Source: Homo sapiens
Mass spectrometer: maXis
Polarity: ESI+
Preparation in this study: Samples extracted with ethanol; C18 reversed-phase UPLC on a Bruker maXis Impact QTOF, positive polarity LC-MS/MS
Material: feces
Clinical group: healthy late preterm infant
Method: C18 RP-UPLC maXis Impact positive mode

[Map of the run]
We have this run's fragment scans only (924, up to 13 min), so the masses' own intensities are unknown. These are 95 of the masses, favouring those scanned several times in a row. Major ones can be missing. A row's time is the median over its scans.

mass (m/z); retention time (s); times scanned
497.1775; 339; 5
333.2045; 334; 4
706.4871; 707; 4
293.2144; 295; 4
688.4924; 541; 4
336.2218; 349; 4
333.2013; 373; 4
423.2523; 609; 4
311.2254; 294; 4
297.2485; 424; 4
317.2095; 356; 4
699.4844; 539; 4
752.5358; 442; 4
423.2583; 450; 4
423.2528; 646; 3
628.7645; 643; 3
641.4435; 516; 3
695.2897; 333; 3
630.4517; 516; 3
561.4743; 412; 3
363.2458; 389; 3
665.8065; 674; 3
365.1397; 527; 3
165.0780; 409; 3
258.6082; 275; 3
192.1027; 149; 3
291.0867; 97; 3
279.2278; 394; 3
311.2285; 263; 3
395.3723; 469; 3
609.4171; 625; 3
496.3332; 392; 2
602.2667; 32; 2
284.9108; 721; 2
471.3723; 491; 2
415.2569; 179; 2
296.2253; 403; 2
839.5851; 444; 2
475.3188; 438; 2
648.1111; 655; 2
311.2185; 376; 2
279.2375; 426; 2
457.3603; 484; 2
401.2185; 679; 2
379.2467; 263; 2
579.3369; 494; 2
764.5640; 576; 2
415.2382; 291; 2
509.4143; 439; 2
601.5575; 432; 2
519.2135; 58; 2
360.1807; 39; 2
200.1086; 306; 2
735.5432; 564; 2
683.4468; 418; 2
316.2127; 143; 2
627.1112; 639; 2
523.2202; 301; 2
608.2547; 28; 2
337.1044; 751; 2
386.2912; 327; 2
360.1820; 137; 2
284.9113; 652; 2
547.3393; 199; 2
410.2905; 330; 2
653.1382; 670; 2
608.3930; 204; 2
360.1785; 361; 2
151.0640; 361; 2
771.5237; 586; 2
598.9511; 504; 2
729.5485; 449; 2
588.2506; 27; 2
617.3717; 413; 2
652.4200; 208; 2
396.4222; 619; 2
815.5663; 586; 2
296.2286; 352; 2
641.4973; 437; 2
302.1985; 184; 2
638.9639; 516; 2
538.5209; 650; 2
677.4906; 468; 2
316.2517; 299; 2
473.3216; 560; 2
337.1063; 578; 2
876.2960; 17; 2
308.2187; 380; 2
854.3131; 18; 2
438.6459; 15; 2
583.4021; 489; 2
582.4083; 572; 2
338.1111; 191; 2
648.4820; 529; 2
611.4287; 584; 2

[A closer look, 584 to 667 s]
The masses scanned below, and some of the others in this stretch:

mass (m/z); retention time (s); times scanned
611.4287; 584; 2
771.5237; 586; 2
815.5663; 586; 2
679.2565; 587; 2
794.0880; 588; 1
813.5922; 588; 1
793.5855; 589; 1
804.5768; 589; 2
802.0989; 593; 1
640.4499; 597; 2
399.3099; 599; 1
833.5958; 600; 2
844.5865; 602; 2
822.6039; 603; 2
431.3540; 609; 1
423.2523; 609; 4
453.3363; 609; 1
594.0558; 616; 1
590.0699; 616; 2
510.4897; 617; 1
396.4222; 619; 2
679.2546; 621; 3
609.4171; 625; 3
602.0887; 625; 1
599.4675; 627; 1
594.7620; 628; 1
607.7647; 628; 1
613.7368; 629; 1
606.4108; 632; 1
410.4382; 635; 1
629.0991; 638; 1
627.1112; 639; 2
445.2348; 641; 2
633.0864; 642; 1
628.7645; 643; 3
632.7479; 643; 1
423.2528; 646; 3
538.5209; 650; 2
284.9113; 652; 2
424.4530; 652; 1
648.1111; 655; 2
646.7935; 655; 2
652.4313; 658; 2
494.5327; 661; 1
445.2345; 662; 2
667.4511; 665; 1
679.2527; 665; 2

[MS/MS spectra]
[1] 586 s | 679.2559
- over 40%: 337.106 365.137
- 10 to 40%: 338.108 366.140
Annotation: Formula candidates: C31H44NaO15+, score 0.10; C28H43N2O17+, score 0.10.

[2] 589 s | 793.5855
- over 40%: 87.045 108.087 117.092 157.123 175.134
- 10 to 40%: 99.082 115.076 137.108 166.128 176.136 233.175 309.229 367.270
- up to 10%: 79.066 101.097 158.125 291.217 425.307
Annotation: Small ions: 137.108 C8H13N2+, 87.045 C4H7O2+.

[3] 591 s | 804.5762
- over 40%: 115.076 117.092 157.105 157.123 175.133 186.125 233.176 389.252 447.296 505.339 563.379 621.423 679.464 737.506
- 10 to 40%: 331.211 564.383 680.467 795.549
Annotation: No annotation.

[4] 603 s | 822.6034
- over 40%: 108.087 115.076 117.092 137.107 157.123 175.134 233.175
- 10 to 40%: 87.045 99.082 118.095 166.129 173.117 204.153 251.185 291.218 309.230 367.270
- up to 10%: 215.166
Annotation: Small ions: 87.045 C4H7O2+.

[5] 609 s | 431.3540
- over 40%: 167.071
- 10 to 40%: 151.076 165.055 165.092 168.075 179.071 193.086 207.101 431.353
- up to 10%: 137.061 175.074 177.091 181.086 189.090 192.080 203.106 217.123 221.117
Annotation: Ion C28H47O3+, likely [M+H]+ of C28H46O3; structure open.
Ranked candidates for C28H46O3 [M+H]+:
- CC1=C(C)C2=C(CCC(C)(CCCC(C)CCCC(C)CCCC(C)C)O2)C(=O)C1=O: 11%
- CC(=CCC1=C(O)C(C)=C(C)C(=O)C1=O)CCCC(C)CCCC(C)CCCC(C)C: 6%
- Cc1c(O)cc2c(c1C)OC(C)(CCCC(C)CCCC(C)CCCC(C)C)CC2=O: 5%
- Cc1c(O)cc2c(c1C=O)OC(C)(CCCC(C)CCCC(C)CCCC(C)C)CC2: 3%
- something else: 75%
Fragment ions:
- 137.061 = C8H9O2+
- 151.076 = C9H11O2+
- 165.055 = C9H9O3+
- 165.092 = C10H13O2+
- 167.071 = C9H11O3+
- 175.074 = C11H11O2+
- 177.091 = C11H13O2+
- 179.071 = C10H11O3+
- 181.086 = C10H13O3+
- 189.090 = C12H13O2+
- 193.086 = C11H13O3+
- 203.106 = C13H15O2+
- 207.101 = C12H15O3+
- 217.123 = C14H17O2+
- 221.117 = C13H17O3+
- 431.353 = C28H47O3+ precursor

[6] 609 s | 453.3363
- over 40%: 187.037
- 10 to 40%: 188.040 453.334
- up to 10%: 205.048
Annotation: Appears at about the same time as scan 5, and the two masses fit one molecule, C28H46O3, as [M+H]+ there and [M+Na]+ here. The ion is then C28H46NaO3+.
Ranked candidates for C28H46O3 [M+Na]+:
- Cc1c(O)cc2c(c1C=O)OC(C)(CCCC(C)CCCC(C)CCCC(C)C)CC2: 11%
- Cc1cc(O)c(C=O)c2c1OC(C)(CCCC(C)CCCC(C)CCCC(C)C)CC2: 10%
- CC(=O)c1c(O)ccc2c1OC(C)(CCCC(C)CCCC(C)CCCC(C)C)CC2: 6%
- CC(=O)c1cc2c(cc1O)OC(C)(CCCC(C)CCCC(C)CCCC(C)C)CC2: 4%
- something else: 69%

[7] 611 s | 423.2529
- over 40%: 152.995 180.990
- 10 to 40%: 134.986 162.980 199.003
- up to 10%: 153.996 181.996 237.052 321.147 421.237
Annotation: Ion C20H40O7P+, likely [M+H]+ of C20H39O7P; structure open. A better scan would help confirm this.
Ranked candidates for C20H39O7P [M+H]+:
- dibutyl 2-dibutoxyphosphorylbutanedioate, CCCCOC(=O)CC(C(=O)OCCCC)P(=O)(OCCCC)OCCCC: 30%
- (1,4-dioctoxy-1,4-dioxobutan-2-yl)phosphonic acid, CCCCCCCCOC(=O)CC(C(=O)OCCCCCCCC)P(=O)(O)O: 11%
- something else: 59%
Fragment ions:
- 134.986 = C3H4O4P+
- 152.995 = C3H6O5P+
- 162.980 = C4H4O5P+
- 180.990 = C4H6O6P+
- 237.052 = C8H14O6P+
- 321.147 = C14H26O6P+

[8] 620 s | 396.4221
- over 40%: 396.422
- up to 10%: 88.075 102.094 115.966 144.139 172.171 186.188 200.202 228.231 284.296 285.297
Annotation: Tentatively N-octyloctadecanamide, CCCCCCCCCCCCCCCCCC(=O)NCCCCCCCC or a related isomer (C26H53NO, [M+H]+).
Ranked candidates for C26H53NO [M+H]+:
- N-octyloctadecanamide, CCCCCCCCCCCCCCCCCC(=O)NCCCCCCCC: 13%
- N-hexadecyldecanamide, CCCCCCCCCCCCCCCCNC(=O)CCCCCCCCC: 12%
- 16-methyl-N-octylheptadecanamide, CCCCCCCCNC(=O)CCCCCCCCCCCCCCC(C)C: 7%
- N,N-dioctyldecanamide, CCCCCCCCCC(=O)N(CCCCCCCC)CCCCCCCC: 4%
- something else: 64%
Fragment ions:
- 88.075 = C4H10NO+
- 144.139 = C8H18NO+
- 172.171 = C10H22NO+
- 200.202 = C12H26NO+
- 228.231 = C14H30NO+
- 284.296 = C18H38NO+
- 396.422 = C26H54NO+ precursor

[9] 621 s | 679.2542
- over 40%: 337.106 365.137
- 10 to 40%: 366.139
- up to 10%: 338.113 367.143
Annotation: Formula candidates: C40H39O10+, score 0.20.

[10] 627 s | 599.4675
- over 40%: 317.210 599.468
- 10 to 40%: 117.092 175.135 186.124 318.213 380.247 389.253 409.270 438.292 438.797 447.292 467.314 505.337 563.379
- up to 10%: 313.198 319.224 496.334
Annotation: Best ion formula, uncertain: C38H63O5+. A better scan would help confirm this.

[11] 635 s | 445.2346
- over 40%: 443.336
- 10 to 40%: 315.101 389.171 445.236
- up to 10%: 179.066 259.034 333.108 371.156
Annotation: Best ion formula, uncertain: C20H39NaO7P+. Some main peaks are unassigned, so the spectrum may be mixed.

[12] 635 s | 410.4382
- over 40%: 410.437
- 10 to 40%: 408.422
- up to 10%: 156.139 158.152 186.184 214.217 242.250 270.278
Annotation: Best ion formula, uncertain: C27H56NO+.
Ranked candidates for C27H55NO [M+H]+:
- N-pentyldocosanamide, CCCCCCCCCCCCCCCCCCCCCC(=O)NCCCCC: 13%
- N-heptylicosanamide, CCCCCCCCCCCCCCCCCCCC(=O)NCCCCCCC: 4%
- CCCCCCCCCCCCCCCCNC(=O)CCCCCCCCCC (in silico): 4%
- something else: 79%
Fragment ions:
- 156.139 = C9H18NO+
- 186.184 = C11H24NO+
- 214.217 = C13H28NO+
- 242.250 = C15H32NO+
- 270.278 = C17H36NO+
- 410.437 = C27H56NO+ precursor

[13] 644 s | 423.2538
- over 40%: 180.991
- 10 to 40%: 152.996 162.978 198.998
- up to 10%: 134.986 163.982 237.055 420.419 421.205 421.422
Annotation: Tentatively dibutyl 2-dibutoxyphosphorylbutanedioate, CCCCOC(=O)CC(C(=O)OCCCC)P(=O)(OCCCC)OCCCC (C20H39O7P, [M+H]+). A better scan would help confirm this.
Ranked candidates for C20H39O7P [M+H]+:
- dibutyl 2-dibutoxyphosphorylbutanedioate, CCCCOC(=O)CC(C(=O)OCCCC)P(=O)(OCCCC)OCCCC: 57%
- something else: 43%
Fragment ions:
- 134.986 = C3H4O4P+
- 152.996 = C3H6O5P+
- 162.978 = C4H4O5P+
- 180.991 = C4H6O6P+
- 237.055 = C8H14O6P+

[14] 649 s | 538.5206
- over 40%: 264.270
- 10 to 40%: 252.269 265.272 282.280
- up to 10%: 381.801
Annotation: Level 3: Cer 18:1;O2/16:0 | C34H67NO3 | [M+H]+. Double-bond positions are not determined.
Fragment ions:
- 252.269 = C17H34N+
- 264.270 = C18H34N+
- 282.280 = C18H36NO+

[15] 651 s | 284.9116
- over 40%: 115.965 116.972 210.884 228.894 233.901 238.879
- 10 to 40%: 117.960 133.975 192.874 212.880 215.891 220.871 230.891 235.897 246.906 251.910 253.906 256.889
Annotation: Reads as inorganic or metal-containing ion.

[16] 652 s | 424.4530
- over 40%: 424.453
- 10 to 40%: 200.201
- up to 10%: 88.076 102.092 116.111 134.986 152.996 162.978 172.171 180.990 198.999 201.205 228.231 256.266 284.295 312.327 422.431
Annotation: Ion C28H58NO+, likely [M+H]+ of C28H57NO; structure open. Likely class: Fatty Acyls. A better scan would help confirm this.
Ranked candidates for C28H57NO [M+H]+:
- N-hexadecyldodecanamide, CCCCCCCCCCCCCCCCNC(=O)CCCCCCCCCCC: 41%
- N-dodecylhexadecanamide, CCCCCCCCCCCCCCCC(=O)NCCCCCCCCCCCC: 13%
- N-octadecyldecanamide, CCCCCCCCCCCCCCCCCCNC(=O)CCCCCCCCC: 7%
- N-octylicosanamide, CCCCCCCCCCCCCCCCCCCC(=O)NCCCCCCCC: 4%
- N-tetradecyltetradecanamide, CCCCCCCCCCCCCCNC(=O)CCCCCCCCCCCCC: 3%
- something else: 32%
Fragment ions:
- 88.076 = C4H10NO+
- 102.092 = C5H12NO+
- 172.171 = C10H22NO+
- 200.201 = C12H26NO+
- 228.231 = C14H30NO+
- 256.266 = C16H34NO+
- 284.295 = C18H38NO+
- 312.327 = C20H42NO+
- 424.453 = C28H58NO+ precursor

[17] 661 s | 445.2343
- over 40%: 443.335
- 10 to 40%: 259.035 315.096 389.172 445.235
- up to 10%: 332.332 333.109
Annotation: Best ion formula, uncertain: C20H39NaO7P+.

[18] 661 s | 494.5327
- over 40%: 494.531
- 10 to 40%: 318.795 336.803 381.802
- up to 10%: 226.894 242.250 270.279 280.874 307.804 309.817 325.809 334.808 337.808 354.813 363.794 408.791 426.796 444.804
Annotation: Reads as inorganic or metal-containing ion.

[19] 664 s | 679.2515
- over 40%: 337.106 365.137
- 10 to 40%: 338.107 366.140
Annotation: Formula candidates: C40H39O10+, score 0.15.

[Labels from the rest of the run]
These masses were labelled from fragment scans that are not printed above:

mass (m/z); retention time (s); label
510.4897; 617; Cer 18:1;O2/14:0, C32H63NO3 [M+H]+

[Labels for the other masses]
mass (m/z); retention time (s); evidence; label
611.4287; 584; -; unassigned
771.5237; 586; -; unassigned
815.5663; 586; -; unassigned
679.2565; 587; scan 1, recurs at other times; unassigned (perhaps background, or a peak's tail)
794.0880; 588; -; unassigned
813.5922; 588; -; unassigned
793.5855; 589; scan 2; unassigned
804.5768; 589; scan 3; unassigned
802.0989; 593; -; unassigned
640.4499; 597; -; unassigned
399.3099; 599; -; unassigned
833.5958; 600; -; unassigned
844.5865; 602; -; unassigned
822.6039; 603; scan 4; unassigned
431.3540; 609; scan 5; probably C28H46O3 [M+H]+
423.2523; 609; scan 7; probably C20H39O7P [M+H]+
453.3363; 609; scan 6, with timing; probably [M+Na]+ of the molecule that gives 431.3540 (C28H46O3)
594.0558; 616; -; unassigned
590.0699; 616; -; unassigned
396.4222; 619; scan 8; tentatively N-octyloctadecanamide or an isomer, C26H53NO [M+H]+, usually a lab contaminant
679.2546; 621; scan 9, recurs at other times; unassigned (perhaps background, or a peak's tail)
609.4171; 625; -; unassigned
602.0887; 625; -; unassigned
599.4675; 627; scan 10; tentatively C38H63O5+
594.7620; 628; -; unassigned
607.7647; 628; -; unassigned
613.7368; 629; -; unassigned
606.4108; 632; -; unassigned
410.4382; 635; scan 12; tentatively C27H56NO+
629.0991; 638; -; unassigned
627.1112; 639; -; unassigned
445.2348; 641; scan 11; tentatively C20H39NaO7P+ (the spectrum may be mixed)
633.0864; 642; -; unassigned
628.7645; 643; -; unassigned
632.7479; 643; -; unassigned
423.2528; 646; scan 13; tentatively dibutyl 2-dibutoxyphosphorylbutanedioate, C20H39O7P [M+H]+, usually a lab contaminant
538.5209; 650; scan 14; Cer 18:1;O2/16:0, C34H67NO3 [M+H]+
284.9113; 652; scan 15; probably an inorganic or metal-containing ion
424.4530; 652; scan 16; probably C28H57NO [M+H]+
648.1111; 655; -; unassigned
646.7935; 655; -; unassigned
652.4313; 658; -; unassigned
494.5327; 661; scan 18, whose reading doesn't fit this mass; unassigned
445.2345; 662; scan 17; tentatively C20H39NaO7P+
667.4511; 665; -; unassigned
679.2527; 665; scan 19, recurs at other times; unassigned (perhaps background, or a peak's tail)

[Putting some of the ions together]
- At 609 s, 2 masses probably come from one molecule, C28H46O3: 431.3540 [M+H]+ and 453.3363 [M+Na]+.